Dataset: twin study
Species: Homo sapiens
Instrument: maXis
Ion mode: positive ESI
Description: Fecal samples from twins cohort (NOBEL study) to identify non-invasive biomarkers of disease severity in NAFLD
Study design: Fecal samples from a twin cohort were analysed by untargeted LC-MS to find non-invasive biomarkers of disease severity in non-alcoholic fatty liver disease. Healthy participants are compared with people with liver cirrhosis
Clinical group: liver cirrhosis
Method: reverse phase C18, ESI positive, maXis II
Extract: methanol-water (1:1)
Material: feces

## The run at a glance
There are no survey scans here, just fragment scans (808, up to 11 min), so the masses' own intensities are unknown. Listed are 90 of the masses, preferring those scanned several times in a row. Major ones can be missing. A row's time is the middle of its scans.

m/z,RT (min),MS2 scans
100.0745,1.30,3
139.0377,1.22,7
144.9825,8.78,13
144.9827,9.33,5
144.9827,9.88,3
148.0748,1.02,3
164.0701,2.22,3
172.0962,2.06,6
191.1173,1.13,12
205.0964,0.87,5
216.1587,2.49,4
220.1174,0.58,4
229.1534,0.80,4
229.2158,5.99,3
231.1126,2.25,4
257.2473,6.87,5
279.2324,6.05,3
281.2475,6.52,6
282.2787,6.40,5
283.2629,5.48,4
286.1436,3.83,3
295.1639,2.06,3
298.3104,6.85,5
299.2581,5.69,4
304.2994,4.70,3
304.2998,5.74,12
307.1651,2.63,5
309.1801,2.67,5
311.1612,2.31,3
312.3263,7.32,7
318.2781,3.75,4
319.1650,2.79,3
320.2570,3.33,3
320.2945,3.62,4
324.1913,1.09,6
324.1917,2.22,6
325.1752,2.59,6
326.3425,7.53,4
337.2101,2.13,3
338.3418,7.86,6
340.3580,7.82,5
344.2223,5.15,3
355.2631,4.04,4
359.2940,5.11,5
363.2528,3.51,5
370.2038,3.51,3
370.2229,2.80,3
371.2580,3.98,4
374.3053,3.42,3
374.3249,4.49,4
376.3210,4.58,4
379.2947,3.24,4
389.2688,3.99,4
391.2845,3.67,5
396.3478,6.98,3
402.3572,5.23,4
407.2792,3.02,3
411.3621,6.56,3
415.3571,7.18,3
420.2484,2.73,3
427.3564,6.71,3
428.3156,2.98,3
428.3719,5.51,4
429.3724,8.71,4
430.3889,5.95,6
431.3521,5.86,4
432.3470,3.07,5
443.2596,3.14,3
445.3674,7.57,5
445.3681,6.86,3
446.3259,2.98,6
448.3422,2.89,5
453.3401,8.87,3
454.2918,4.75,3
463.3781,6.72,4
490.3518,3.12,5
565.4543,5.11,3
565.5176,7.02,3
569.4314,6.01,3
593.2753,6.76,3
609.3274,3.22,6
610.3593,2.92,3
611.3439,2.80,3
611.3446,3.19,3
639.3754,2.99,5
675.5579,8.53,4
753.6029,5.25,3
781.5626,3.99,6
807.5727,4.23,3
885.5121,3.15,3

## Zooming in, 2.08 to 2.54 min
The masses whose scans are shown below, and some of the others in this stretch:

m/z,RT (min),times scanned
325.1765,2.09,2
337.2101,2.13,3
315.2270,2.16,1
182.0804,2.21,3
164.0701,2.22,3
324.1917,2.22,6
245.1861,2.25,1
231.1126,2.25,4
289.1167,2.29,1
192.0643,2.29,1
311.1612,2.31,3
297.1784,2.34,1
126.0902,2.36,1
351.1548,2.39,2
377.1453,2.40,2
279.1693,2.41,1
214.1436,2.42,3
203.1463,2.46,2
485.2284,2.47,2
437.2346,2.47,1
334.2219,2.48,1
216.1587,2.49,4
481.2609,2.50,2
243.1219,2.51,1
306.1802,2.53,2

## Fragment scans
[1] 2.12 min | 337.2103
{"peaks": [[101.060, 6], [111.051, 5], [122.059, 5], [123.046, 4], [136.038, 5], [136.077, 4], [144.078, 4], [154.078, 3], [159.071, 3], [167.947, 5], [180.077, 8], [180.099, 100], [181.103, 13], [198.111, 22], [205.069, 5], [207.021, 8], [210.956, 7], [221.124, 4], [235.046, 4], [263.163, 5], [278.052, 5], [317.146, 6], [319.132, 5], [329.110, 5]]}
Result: Tentative composition C16H30N2NaO4+.
Peaks:
m/z 263.163 C16H23O3+
m/z 198.111 C10H16NO3+
m/z 180.099 C8H15NNaO2+
m/z 144.078 C8H11NNa+
m/z 136.038 C7H6NO2+
m/z 122.059 C7H8NO+
m/z 111.051 C3H8N2NaO+
m/z 101.060 C5H9O2+

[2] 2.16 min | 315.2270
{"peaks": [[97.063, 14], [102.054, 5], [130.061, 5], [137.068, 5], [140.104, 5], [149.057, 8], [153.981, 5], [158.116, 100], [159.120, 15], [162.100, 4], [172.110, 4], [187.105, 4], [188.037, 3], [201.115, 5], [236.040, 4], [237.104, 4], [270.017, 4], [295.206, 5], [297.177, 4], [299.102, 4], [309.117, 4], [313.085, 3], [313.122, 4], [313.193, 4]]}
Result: Tentative composition C16H31N2O4+. This ion alone may not settle the call.
Peaks:
m/z 172.110 C12H14N+
m/z 158.116 C8H16NO2+
m/z 102.054 C4H8NO2+

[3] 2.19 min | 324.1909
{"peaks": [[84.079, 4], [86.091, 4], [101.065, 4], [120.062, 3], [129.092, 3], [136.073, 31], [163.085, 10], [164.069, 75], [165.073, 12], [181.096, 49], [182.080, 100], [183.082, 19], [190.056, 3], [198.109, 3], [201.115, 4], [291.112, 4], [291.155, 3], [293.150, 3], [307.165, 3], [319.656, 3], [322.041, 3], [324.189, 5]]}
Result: Tentative composition C16H26N3O4+.
Peaks:
m/z 324.189 precursor
m/z 182.080 C9H12NO3+
m/z 181.096 C9H13N2O2+
m/z 164.069 C9H10NO2+
m/z 163.085 C9H11N2O+
m/z 84.079 C5H10N+

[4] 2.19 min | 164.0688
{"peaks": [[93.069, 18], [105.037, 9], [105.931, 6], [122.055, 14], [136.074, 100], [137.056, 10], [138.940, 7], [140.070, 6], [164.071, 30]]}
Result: Composition C9H10NO2+; not identified further.
Peaks:
m/z 164.071 precursor
m/z 136.074 C8H10NO+ loss of CO
m/z 93.069 C7H9+ loss of C2HNO2

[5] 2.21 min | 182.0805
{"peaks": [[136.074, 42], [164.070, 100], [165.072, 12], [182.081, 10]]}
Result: C9H12NO3+; most likely C9H11NO3 as [M+H]+. No structure assigned. This scan alone may not settle the call.
Peaks:
m/z 182.081 precursor
m/z 164.070 C9H10NO2+ loss of H2O
m/z 136.074 C8H10NO+ loss of CH2O2

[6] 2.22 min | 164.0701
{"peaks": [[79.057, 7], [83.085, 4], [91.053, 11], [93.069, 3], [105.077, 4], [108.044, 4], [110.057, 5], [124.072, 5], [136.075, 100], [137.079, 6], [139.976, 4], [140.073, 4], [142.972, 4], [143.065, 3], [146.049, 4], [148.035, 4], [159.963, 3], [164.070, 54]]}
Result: Elutes with scan 5, and together they fit one molecule, C9H11NO3, as [M+H]+ there and [M+H-H2O]+ here. That would make the ion C9H10NO2+.
Peaks:
m/z 164.070 precursor
m/z 136.075 C8H10NO+ loss of CO
m/z 91.053 C7H7+ loss of C2H3NO2

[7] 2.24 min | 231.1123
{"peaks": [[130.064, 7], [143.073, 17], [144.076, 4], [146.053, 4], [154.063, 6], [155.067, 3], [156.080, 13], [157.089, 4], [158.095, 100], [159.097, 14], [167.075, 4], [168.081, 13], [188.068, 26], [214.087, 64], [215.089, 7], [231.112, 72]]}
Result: [M+H]+ of C13H14N2O2, probably Tetrahydroharman-3-carboxylic acid, CC1NC(C(=O)O)Cc2c1[nH]c1ccccc21. Class: Harmala alkaloids. This scan alone may not settle the call.
Chance of each structure for C13H14N2O2 [M+H]+:
Tetrahydroharman-3-carboxylic acid, CC1NC(C(=O)O)Cc2c1[nH]c1ccccc21 80%
not listed 20%
Peaks:
m/z 231.112 precursor
m/z 168.081 C12H10N+ loss of CH5NO2
m/z 158.095 C11H12N+ loss of C2H3NO2
m/z 156.080 C11H10N+ loss of C2H5NO2
m/z 154.063 C11H8N+ loss of C2H7NO2
m/z 130.064 C9H8N+ indolylmethyl (quinolinium)

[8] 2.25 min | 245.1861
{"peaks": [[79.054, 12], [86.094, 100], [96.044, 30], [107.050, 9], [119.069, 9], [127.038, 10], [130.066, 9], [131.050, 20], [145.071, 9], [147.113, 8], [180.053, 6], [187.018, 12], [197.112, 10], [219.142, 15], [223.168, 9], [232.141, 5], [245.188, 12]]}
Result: Composition C12H25N2O3+; not identified further. This scan alone may not settle the call.

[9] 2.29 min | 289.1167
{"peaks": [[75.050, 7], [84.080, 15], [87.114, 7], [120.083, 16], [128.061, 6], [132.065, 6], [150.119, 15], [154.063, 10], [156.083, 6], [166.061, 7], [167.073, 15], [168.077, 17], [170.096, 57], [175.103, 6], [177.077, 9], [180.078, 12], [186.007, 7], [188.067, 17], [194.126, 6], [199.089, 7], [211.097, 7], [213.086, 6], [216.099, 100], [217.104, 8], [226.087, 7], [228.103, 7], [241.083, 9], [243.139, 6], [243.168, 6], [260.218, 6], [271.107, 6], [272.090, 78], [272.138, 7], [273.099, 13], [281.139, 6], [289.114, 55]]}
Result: C15H17N2O4+; most likely C15H16N2O4 as [M+H]+. No structure assigned.
Chance of each structure for C15H16N2O4 [M+H]+:
O=C(O)CCC1NC(C(=O)O)Cc2c1[nH]c1ccccc21 19%
not listed 81%
Peaks:
m/z 289.114 precursor
m/z 272.090 C15H14NO4+ loss of NH3
m/z 271.107 C15H15N2O3+ loss of H2O
m/z 226.087 C14H12NO2+ loss of CH5NO2
m/z 216.099 C13H14NO2+ loss of C2H3NO2
m/z 213.086 C9H13N2O4+ loss of C6H4
m/z 170.096 C12H12N+
m/z 132.065 C5H10NO3+
m/z 84.080 C5H10N+

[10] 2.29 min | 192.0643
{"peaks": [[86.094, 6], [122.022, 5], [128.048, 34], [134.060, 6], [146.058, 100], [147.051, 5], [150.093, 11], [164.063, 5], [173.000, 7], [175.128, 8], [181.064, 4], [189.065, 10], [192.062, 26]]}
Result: C10H10NO3+; most likely C10H9NO3 as [M+H]+. No structure assigned.
Chance of each structure for C10H9NO3 [M+H]+:
(2-oxo-2,3-dihydro-1H-indol-3-yl)acetic acid, O=C(O)CC1C(O)=Nc2ccccc21 9%
2-(3-hydroxy-2H-isoindol-1-yl)acetic acid, O=C(O)Cc1[nH]c(O)c2ccccc12 4%
not listed 87%
Peaks:
m/z 192.062 precursor
m/z 146.058 C9H8NO+ loss of CH2O2
m/z 134.060 C8H8NO+ loss of C2H2O2
m/z 128.048 C9H6N+ loss of CH2O2 + H2O
m/z 122.022 C6H4NO2+ loss of C4H6O

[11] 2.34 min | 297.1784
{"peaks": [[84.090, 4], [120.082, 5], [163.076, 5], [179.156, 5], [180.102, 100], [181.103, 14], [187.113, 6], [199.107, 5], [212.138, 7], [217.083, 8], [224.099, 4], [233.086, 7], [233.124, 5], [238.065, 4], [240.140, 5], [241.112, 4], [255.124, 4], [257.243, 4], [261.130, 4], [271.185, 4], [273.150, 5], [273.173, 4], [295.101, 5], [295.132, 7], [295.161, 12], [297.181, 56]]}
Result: C15H25N2O4+; most likely C15H24N2O4 as [M+H]+. No structure assigned. This scan alone may not settle the call.
Peaks:
m/z 297.181 precursor
m/z 199.107 C9H15N2O3+ loss of C6H10O
m/z 180.102 C10H14NO2+

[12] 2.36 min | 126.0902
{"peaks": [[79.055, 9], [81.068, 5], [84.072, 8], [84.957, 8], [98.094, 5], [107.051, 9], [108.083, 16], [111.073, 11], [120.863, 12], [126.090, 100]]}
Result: Tentative composition C7H12NO+. This scan alone may not settle the call.

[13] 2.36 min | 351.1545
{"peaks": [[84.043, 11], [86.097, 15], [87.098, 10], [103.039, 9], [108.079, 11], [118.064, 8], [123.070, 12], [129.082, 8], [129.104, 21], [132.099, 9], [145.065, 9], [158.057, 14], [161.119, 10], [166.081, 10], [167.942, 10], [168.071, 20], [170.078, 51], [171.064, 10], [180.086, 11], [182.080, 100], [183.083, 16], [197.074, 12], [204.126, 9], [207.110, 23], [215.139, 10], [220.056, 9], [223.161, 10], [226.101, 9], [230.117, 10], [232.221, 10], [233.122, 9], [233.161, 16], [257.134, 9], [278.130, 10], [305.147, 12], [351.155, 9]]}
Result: Losses from the precursor: CH2O2 to 305.147. Low-mass fragments fit 86.097 C5H12N+. Commonly read as 86.097 (leucine or isoleucine immonium), though other structures fit.

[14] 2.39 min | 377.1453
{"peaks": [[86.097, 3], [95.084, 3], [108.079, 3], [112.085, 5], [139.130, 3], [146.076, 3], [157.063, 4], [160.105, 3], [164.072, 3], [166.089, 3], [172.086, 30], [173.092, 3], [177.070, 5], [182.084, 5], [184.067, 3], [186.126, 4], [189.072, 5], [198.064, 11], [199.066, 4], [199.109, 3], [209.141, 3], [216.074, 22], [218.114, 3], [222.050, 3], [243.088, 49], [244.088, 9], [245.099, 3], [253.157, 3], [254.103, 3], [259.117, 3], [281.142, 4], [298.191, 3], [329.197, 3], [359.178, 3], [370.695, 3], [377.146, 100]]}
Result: [M+H]+ of C17H20N4O6, probably Riboflavin, Cc1cc2nc3c(=O)[nH]c(=O)nc-3n(CC(O)C(O)C(O)CO)c2cc1C.
Chance of each structure for C17H20N4O6 [M+H]+:
Riboflavin, Cc1cc2nc3c(=O)[nH]c(=O)nc-3n(CC(O)C(O)C(O)CO)c2cc1C 80%
Cc1ccc2c(nc3c(=O)[nH]c(=O)nc-3n2CC(O)C(O)C(O)CO)c1C 6%
Cc1cc2nc3[nH]c(=O)n(CC(O)C(O)C(O)CO)c(=O)c3nc2cc1C 5%
Cc1ccc2nc3c(=O)[nH]c(=O)nc-3n(CC(O)C(O)C(O)CO)c2c1C 3%
not listed 6%
Peaks:
m/z 377.146 precursor
m/z 245.099 C11H17O6+
m/z 222.050 C9H8N3O4+
m/z 216.074 C11H10N3O2+
m/z 198.064 C11H8N3O+
m/z 186.126 C13H16N+
m/z 177.070 C14H9+
m/z 172.086 C10H10N3+
m/z 157.063 C11H9O+
m/z 112.085 C5H10N3+
m/z 108.079 C7H10N+
m/z 95.084 C7H11+
m/z 86.097 C5H12N+

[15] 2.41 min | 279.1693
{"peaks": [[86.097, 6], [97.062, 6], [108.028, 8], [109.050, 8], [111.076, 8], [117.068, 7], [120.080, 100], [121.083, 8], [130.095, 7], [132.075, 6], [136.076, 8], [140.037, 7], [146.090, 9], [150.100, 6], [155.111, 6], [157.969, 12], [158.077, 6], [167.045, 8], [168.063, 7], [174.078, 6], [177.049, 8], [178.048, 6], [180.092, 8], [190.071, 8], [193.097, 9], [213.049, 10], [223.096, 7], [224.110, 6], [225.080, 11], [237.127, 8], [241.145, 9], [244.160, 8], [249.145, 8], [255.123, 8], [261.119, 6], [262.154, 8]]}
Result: C15H23N2O3+; most likely C15H22N2O3 as [M+H]+. No structure assigned.
Peaks:
m/z 193.097 C10H13N2O2+ loss of C5H10O
m/z 178.048 C9H8NO3+
m/z 167.045 C7H7N2O3+
m/z 136.076 C8H10NO+
m/z 120.080 C8H10N+
m/z 117.068 C9H9+
m/z 86.097 C5H12N+

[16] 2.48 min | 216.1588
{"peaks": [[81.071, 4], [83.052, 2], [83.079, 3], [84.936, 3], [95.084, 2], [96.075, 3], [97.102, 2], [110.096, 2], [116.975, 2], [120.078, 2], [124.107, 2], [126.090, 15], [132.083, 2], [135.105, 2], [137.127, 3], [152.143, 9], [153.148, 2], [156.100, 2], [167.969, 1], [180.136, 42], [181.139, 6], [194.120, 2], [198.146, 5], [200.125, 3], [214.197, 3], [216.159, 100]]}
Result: Composition C11H22NO3+; not identified further.
Peaks:
m/z 216.159 precursor
m/z 200.125 C10H18NO3+ loss of CH4
m/z 198.146 C11H20NO2+ loss of H2O
m/z 180.136 C11H18NO+ loss of 2 H2O
m/z 156.100 C8H14NO2+ loss of C3H8O
m/z 152.143 C10H18N+ loss of CH2O2 + H2O
m/z 126.090 C7H12NO+ loss of C4H10O2
m/z 110.096 C7H12N+
m/z 95.084 C7H11+

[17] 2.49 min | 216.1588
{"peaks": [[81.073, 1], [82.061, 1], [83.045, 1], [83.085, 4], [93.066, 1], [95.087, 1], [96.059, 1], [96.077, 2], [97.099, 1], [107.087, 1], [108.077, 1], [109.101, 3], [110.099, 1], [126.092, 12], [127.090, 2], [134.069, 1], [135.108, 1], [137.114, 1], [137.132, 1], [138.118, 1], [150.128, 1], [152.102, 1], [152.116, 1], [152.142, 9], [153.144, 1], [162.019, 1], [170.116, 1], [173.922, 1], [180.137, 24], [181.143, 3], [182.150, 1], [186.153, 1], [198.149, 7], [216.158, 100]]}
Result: Composition C11H22NO3+; not identified further.
Peaks:
m/z 216.158 precursor
m/z 198.149 C11H20NO2+ loss of H2O
m/z 180.137 C11H18NO+ loss of 2 H2O
m/z 170.116 C9H16NO2+ loss of C2H6O
m/z 152.142 C10H18N+ loss of CH2O2 + H2O
m/z 126.092 C7H12NO+ loss of C4H10O2
m/z 109.101 C8H13+
m/z 83.085 C6H11+

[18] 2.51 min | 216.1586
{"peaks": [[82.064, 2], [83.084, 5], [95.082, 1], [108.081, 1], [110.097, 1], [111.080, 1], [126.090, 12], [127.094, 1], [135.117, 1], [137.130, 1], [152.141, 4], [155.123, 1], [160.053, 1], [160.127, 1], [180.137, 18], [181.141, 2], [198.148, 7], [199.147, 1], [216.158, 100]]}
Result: Composition C11H22NO3+; not identified further.
Peaks:
m/z 216.158 precursor
m/z 198.148 C11H20NO2+ loss of H2O
m/z 180.137 C11H18NO+ loss of 2 H2O
m/z 152.141 C10H18N+ loss of CH2O2 + H2O
m/z 135.117 C10H15+
m/z 126.090 C7H12NO+ loss of C4H10O2
m/z 111.080 C7H11O+
m/z 110.097 C7H12N+
m/z 108.081 C7H10N+
m/z 83.084 C6H11+
m/z 82.064 C5H8N+

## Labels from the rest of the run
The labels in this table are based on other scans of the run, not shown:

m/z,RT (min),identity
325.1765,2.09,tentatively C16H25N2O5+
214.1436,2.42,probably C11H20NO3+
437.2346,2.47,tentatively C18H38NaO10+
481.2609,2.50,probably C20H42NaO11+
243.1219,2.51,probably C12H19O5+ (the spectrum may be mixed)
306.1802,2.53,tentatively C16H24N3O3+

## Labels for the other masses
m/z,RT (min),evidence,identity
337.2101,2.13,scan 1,tentatively C16H30N2NaO4+
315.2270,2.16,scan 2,tentatively C16H31N2O4+
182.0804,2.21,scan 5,probably C9H11NO3 [M+H]+
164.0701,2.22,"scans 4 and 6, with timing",probably [M+H-H2O]+ of the molecule that gives 182.0804 (C9H11NO3)
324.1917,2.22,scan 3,tentatively C16H26N3O4+
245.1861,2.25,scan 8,probably C12H25N2O3+
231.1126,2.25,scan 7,"likely Tetrahydroharman-3-carboxylic acid, C13H14N2O2 [M+H]+"
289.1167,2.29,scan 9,probably C15H16N2O4 [M+H]+
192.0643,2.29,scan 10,probably C10H9NO3 [M+H]+
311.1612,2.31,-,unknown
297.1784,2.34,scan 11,probably C15H24N2O4 [M+H]+
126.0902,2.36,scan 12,tentatively C7H12NO+
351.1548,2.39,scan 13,unknown
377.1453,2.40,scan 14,"likely Riboflavin, C17H20N4O6 [M+H]+"
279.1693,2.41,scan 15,probably C15H22N2O3 [M+H]+
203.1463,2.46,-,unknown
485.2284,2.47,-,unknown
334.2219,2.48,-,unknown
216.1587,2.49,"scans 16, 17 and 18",C11H22NO3+

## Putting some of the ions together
- At 2.21 min, 2 masses probably come from one molecule, C9H11NO3: 182.0804 [M+H]+ and 164.0701 [M+H-H2O]+.